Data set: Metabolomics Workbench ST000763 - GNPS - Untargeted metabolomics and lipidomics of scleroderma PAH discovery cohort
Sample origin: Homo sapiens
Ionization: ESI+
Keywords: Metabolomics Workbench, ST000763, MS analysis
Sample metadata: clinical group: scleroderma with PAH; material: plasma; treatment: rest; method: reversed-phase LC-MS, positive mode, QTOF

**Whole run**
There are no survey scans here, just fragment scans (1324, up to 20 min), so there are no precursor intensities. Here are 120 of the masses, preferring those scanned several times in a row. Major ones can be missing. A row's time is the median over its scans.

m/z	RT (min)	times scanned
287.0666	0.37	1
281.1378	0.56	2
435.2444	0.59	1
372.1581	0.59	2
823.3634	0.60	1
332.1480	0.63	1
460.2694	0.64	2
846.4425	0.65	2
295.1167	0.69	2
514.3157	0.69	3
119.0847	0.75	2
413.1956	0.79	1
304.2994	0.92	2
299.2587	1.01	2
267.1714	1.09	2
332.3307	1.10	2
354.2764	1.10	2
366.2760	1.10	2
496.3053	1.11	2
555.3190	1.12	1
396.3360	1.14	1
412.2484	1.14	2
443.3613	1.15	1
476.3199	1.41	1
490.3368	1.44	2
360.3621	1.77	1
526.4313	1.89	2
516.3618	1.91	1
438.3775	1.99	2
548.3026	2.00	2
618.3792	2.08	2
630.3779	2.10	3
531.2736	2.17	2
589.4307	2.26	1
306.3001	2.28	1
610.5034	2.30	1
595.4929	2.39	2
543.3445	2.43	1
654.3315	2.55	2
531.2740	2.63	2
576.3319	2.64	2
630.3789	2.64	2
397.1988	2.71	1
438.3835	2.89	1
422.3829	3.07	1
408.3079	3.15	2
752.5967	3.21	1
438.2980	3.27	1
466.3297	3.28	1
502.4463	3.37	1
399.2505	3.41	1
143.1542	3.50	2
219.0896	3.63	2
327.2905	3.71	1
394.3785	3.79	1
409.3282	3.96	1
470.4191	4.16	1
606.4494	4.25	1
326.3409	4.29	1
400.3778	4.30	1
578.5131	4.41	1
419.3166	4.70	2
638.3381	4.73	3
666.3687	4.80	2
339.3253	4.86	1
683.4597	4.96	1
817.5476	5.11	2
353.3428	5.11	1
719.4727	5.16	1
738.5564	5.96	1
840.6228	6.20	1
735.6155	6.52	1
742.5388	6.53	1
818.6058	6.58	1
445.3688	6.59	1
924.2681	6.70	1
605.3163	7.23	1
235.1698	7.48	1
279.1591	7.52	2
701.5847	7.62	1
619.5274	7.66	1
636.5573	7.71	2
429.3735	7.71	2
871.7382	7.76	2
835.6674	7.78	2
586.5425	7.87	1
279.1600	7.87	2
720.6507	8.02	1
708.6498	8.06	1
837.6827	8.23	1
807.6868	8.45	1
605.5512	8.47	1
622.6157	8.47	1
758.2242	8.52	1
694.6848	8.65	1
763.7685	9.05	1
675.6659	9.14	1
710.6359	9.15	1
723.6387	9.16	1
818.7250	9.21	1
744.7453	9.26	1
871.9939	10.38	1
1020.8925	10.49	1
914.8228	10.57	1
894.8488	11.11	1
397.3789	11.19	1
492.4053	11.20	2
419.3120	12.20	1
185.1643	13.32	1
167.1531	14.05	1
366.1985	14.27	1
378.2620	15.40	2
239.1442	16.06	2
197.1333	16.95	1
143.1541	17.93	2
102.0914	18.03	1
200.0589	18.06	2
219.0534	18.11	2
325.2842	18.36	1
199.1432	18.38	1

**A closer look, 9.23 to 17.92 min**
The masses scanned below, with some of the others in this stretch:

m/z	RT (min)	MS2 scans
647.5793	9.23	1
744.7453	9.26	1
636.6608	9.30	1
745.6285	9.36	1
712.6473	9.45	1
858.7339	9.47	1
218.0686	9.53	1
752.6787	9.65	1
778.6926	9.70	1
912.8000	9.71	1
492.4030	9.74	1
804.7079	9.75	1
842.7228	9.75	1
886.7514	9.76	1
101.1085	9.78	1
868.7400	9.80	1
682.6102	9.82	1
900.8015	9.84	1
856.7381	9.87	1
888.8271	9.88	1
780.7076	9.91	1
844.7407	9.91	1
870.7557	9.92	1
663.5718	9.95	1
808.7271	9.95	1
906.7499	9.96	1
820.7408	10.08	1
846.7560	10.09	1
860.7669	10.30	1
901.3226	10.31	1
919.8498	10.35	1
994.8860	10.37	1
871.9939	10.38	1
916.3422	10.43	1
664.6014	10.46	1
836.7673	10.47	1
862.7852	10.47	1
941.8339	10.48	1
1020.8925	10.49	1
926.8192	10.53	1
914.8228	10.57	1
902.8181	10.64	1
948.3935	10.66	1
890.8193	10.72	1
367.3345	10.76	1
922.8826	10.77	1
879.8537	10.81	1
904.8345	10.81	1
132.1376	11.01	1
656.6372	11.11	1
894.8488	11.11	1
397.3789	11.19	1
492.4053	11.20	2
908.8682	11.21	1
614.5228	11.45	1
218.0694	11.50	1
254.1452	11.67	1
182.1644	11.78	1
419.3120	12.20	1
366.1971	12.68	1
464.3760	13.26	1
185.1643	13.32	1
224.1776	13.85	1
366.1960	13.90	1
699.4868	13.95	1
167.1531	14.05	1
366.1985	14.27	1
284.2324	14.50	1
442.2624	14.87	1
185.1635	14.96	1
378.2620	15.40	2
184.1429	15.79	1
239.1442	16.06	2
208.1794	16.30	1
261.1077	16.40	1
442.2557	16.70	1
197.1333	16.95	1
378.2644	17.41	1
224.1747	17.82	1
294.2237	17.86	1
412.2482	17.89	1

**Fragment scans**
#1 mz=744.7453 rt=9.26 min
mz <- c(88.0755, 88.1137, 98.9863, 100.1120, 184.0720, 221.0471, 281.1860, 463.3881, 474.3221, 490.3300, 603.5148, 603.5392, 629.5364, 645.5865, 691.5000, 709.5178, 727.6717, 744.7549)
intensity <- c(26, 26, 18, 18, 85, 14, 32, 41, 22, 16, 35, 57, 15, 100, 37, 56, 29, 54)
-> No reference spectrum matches. Formula: undetermined. By mass alone: 100.1120 C6H14N+, 88.0755 C4H10NO+.

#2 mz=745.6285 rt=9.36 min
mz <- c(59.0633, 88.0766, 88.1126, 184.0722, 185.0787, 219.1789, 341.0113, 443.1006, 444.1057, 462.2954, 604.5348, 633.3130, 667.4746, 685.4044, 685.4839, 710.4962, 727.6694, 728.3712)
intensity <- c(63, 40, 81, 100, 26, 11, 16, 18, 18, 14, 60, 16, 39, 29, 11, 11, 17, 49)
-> Ion formula probably C42H86N2O6P+. This scan alone may not settle the call.

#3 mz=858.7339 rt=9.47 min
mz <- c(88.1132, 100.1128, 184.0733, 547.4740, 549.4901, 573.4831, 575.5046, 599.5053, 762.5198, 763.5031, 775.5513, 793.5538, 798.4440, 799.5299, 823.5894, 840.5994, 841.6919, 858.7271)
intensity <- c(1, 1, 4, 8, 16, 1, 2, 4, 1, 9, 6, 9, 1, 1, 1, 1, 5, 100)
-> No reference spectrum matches. Formula: undetermined. By mass alone: 100.1128 C6H14N+, 88.1132 C5H14N+.

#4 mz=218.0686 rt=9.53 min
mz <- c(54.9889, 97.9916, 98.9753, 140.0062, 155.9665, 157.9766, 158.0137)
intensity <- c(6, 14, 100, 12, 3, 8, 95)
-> Reads as calcium adduct ion (CaC5H17NO4Na+).

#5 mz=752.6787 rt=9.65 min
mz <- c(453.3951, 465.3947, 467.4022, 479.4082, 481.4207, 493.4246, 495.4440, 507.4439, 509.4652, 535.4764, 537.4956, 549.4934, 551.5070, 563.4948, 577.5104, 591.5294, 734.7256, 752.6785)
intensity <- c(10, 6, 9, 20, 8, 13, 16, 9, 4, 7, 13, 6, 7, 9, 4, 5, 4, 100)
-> Fragments: 495.4440 C31H59O4+, 493.4246 C31H57O4+, 479.4082 C30H55O4+, 453.3951 C28H53O4+. Ion formula probably C46H90NO6+.

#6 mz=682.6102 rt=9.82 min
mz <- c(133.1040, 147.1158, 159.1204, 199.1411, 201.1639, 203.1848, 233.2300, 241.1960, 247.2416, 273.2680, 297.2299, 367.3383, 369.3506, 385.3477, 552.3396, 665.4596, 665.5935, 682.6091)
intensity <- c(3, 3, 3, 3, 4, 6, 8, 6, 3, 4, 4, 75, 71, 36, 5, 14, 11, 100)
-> Fragments: 385.3477 C27H45O+, 369.3506 C27H45+, 367.3383 C27H43+. Probably CE 18:2;O, C45H76O3, as [M+NH4]+.

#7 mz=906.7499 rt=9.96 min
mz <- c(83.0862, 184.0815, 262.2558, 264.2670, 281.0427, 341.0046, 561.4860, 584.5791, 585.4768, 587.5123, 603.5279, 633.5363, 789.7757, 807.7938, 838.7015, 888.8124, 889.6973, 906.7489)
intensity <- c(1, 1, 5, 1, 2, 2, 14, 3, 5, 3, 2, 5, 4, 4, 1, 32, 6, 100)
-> Fragment formulas: 584.5791 C40H74NO+, 561.4860 C36H65O4+, 184.0815 C5H14NO6+. Ion formula probably C58H100NO6+.

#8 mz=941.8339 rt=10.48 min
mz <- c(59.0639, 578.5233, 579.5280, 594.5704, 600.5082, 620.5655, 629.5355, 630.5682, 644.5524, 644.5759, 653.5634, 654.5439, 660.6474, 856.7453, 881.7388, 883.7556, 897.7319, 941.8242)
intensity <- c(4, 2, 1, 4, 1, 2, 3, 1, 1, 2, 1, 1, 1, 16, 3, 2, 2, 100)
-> Ion formula probably C59H109N2O6+. This ion alone may not settle the call.

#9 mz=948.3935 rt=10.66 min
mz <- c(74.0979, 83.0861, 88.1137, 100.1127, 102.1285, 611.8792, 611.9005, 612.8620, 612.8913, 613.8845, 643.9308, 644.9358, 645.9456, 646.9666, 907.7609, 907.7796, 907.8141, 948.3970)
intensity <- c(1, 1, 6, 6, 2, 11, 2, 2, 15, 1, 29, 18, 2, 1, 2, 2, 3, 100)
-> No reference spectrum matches. Formula: undetermined. By mass alone: 102.1285 C6H16N+, 100.1127 C6H14N+, 83.0861 C6H11+.

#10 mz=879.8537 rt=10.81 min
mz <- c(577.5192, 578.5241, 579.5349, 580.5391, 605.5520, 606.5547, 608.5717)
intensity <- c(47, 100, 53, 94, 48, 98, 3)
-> Ion formula probably C55H111N2O5+. This ion alone may not settle the call.

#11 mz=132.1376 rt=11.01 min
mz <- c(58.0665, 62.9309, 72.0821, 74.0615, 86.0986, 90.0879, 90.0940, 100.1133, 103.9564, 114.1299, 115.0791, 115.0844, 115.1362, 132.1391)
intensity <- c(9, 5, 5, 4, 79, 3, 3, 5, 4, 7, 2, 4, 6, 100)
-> Ion formula probably C7H18NO+. The call may need more than this one scan.

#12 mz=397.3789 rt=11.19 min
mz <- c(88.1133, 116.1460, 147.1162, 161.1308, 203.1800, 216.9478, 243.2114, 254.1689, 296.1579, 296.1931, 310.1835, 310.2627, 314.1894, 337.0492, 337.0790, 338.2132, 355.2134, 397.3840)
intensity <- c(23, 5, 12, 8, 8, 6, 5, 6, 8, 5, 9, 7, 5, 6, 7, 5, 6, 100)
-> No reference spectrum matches. Formula: undetermined. By mass alone: 88.1133 C5H14N+.

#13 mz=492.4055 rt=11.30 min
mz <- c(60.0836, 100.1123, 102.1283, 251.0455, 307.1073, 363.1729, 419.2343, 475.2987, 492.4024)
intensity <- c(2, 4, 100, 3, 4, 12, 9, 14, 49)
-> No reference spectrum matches. Tentative formulas, best first: C30H54NO4+ 0.30. By mass alone: 102.1283 C6H16N+.

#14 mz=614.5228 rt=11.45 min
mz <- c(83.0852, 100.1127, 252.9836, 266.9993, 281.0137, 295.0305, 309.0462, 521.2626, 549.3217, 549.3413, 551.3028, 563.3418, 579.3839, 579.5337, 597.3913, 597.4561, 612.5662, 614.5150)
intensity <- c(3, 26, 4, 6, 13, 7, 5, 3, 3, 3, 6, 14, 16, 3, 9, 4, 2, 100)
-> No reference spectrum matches. Formula: undetermined. By mass alone: 100.1127 C6H14N+, 83.0852 C6H11+.

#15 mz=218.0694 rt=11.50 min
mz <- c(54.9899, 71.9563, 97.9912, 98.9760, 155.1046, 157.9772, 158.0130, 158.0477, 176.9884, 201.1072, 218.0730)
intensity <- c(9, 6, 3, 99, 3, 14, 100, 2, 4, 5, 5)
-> Reads as calcium adduct ion (CaC7H16NO4+).

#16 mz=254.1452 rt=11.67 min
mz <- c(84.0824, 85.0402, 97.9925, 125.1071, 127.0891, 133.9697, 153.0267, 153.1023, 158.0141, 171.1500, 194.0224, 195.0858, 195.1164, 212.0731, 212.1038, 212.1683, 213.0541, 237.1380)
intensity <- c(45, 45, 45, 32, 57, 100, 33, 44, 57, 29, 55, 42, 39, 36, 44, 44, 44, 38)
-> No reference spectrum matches. Formula: undetermined. By mass alone: 125.1071 C7H13N2+.

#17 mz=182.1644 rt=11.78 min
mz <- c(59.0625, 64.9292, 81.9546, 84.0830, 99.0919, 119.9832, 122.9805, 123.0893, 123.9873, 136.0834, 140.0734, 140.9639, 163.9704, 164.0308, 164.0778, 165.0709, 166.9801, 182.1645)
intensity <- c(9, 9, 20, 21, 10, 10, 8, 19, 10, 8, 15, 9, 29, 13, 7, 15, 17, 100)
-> Ion formula probably C10H20N3+. The call may need more than this one scan.

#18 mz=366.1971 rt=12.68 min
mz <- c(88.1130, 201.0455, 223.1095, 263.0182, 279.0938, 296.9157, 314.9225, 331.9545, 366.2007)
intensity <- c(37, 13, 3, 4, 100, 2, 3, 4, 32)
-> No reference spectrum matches. Tentative formulas, best first: C25H24N3+ 0.67. Under C25H24N3+: assigned ions: 279.0938 C20H11N2+, 88.1130 C5H14N+.

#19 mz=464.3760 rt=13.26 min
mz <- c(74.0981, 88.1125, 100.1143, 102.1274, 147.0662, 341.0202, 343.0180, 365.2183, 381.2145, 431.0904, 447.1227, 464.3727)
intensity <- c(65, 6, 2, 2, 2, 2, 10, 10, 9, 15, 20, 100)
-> Ion formula probably C28H50NO4+. This scan alone may not settle the call.

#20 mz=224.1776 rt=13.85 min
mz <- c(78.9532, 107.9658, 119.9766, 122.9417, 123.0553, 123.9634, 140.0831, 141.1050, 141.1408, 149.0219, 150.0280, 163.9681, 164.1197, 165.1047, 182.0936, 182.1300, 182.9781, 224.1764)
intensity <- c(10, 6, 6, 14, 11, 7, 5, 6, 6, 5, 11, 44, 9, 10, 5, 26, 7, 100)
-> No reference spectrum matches. Formula: undetermined. Mass differences fit C3H6 to 182.1300, C3H9N to 165.1047.

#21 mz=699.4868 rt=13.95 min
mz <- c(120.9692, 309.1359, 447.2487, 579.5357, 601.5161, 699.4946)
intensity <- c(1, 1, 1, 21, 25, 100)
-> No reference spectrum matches. Tentative formulas, best first: C39H73O6P2+ 0.16.

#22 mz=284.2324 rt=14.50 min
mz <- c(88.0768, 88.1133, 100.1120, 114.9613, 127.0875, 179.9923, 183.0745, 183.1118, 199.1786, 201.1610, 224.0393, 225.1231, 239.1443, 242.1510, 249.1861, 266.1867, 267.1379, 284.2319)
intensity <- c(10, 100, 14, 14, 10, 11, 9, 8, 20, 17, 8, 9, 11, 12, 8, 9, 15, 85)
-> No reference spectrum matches. Tentative formulas, best first: C15H30N3O2+ 0.09. By mass alone: 127.0875 C6H11N2O+, 100.1120 C6H14N+, 88.1133 C5H14N+, 88.0768 C4H10NO+.

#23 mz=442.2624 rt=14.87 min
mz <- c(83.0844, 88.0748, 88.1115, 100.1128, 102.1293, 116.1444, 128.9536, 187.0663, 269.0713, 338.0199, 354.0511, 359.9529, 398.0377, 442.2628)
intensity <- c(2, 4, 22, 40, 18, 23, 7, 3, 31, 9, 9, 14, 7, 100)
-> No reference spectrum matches. Tentative formulas, best first: C23H40NO5S+ 0.17. By mass alone: 116.1444 C7H18N+, 100.1128 C6H14N+, 88.1115 C5H14N+, 88.0748 C4H10NO+.

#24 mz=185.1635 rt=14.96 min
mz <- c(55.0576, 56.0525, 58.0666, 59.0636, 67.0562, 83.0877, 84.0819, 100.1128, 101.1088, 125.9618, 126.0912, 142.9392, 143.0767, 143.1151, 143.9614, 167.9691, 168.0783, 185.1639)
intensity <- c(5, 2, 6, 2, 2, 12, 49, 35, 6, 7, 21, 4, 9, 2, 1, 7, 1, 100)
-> Fragment formulas: 126.0912 C7H12NO+, 100.1128 C6H14N+, 84.0819 C5H10N+. Ion formula probably C10H21N2O+.

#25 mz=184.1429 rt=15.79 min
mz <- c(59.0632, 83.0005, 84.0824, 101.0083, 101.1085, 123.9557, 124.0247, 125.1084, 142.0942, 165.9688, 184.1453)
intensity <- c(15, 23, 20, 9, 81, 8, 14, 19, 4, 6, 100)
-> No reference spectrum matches. Formula: undetermined. By mass alone: 101.1085 C5H13N2+.

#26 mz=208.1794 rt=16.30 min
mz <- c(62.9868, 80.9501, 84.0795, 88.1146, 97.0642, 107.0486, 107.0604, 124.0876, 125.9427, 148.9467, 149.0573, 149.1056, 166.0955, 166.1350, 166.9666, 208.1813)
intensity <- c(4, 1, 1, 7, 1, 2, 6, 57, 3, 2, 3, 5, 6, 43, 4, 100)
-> Fragment formulas: 166.1350 C9H16N3+, 124.0876 C6H10N3+, 107.0604 C6H7N2+. Ion formula probably C12H22N3+.
Chance of each structure for C12H21N3 [M+H]+: 15% 4,6-dimethyl-N,N-dipropylpyrimidin-2-amine, CCCN(CCC)c1nc(C)cc(C)n1 | 85% none of these

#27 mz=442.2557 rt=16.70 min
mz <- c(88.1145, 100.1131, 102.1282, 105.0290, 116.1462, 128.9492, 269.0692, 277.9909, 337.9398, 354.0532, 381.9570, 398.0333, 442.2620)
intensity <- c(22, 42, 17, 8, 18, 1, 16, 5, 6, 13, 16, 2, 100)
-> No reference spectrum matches. Formula: undetermined. By mass alone: 102.1282 C6H16N+, 100.1131 C6H14N+.

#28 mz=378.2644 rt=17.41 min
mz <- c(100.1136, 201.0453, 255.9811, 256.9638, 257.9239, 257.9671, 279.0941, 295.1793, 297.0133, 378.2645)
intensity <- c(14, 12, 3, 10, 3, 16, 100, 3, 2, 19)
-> Ion formula probably C22H36NO4+. The call may need more than this one scan. Much of the strong signal is not assigned to this ion.

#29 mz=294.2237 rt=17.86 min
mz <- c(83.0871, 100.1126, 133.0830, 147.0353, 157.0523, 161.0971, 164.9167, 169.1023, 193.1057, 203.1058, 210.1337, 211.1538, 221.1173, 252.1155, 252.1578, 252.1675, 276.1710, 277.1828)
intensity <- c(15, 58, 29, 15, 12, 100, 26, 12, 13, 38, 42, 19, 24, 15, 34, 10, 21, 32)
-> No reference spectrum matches. Formula: undetermined. By mass alone: 169.1023 C13H13+, 100.1126 C6H14N+.

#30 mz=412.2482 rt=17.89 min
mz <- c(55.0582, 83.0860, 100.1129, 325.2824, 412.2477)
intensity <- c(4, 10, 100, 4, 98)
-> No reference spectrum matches. Tentative formulas, best first: C25H34NO4+ 0.57. The first would be C25H33NO4 as [M+H]+. Under C25H34NO4+: fragments: 100.1129 C6H14N+, 83.0860 C6H11+.

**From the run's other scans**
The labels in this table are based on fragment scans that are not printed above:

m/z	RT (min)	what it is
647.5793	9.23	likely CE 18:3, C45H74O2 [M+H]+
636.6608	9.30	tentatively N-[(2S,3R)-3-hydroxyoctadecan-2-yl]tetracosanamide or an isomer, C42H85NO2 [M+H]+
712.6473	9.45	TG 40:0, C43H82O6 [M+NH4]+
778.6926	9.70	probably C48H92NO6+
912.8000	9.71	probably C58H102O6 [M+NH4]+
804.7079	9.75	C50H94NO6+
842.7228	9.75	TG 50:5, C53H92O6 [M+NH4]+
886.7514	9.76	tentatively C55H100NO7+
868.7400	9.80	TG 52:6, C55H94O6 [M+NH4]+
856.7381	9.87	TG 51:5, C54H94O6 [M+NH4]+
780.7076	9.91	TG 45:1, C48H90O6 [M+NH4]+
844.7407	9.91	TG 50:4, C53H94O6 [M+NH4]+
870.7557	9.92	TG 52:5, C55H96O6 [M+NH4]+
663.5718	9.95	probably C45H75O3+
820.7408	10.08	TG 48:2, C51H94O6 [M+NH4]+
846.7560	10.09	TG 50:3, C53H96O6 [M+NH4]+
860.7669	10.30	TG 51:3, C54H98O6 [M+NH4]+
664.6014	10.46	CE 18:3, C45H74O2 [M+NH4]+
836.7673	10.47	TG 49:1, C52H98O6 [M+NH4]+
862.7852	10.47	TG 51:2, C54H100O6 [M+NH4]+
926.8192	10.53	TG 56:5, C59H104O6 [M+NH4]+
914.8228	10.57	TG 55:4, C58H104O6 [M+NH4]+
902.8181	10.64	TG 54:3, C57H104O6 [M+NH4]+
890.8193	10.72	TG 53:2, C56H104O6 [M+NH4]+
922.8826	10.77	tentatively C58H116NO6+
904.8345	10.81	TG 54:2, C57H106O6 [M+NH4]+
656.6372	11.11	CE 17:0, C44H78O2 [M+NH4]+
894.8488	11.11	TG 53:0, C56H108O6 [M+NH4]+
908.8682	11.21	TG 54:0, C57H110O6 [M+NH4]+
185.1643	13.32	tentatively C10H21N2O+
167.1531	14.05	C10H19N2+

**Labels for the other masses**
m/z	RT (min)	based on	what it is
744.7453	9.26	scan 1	unassigned
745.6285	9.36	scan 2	tentatively C42H86N2O6P+
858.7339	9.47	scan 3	unassigned
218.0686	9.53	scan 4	probably a calcium adduct ion
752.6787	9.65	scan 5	tentatively C46H90NO6+
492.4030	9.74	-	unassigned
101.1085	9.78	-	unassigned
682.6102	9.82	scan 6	likely CE 18:2;O, C45H76O3 [M+NH4]+
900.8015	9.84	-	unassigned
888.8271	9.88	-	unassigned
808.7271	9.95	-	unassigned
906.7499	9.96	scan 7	tentatively C58H100NO6+
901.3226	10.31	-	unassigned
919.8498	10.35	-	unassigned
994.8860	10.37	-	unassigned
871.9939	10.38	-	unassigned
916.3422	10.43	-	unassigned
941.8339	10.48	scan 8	tentatively C59H109N2O6+
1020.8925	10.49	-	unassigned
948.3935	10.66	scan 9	unassigned
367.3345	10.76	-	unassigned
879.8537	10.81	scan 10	tentatively C55H111N2O5+
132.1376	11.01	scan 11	tentatively C7H18NO+
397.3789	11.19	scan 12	unassigned
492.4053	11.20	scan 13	unassigned
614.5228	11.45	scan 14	unassigned
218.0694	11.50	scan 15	probably a calcium adduct ion
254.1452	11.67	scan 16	unassigned
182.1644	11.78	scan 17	tentatively C10H20N3+
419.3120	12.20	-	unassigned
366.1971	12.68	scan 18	unassigned
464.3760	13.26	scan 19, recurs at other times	tentatively C28H50NO4+ (perhaps background, or a peak's tail)
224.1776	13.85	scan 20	unassigned
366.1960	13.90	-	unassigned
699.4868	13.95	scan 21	unassigned
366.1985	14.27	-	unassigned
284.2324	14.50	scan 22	unassigned
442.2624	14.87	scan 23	unassigned
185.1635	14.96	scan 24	tentatively C10H21N2O+
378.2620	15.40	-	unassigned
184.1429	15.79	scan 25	unassigned
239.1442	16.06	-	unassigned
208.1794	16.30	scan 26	tentatively C12H22N3+
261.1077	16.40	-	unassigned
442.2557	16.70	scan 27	unassigned
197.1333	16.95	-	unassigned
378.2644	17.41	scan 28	tentatively C22H36NO4+ (the spectrum may be mixed)
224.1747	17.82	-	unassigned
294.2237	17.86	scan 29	unassigned
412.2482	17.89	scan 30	unassigned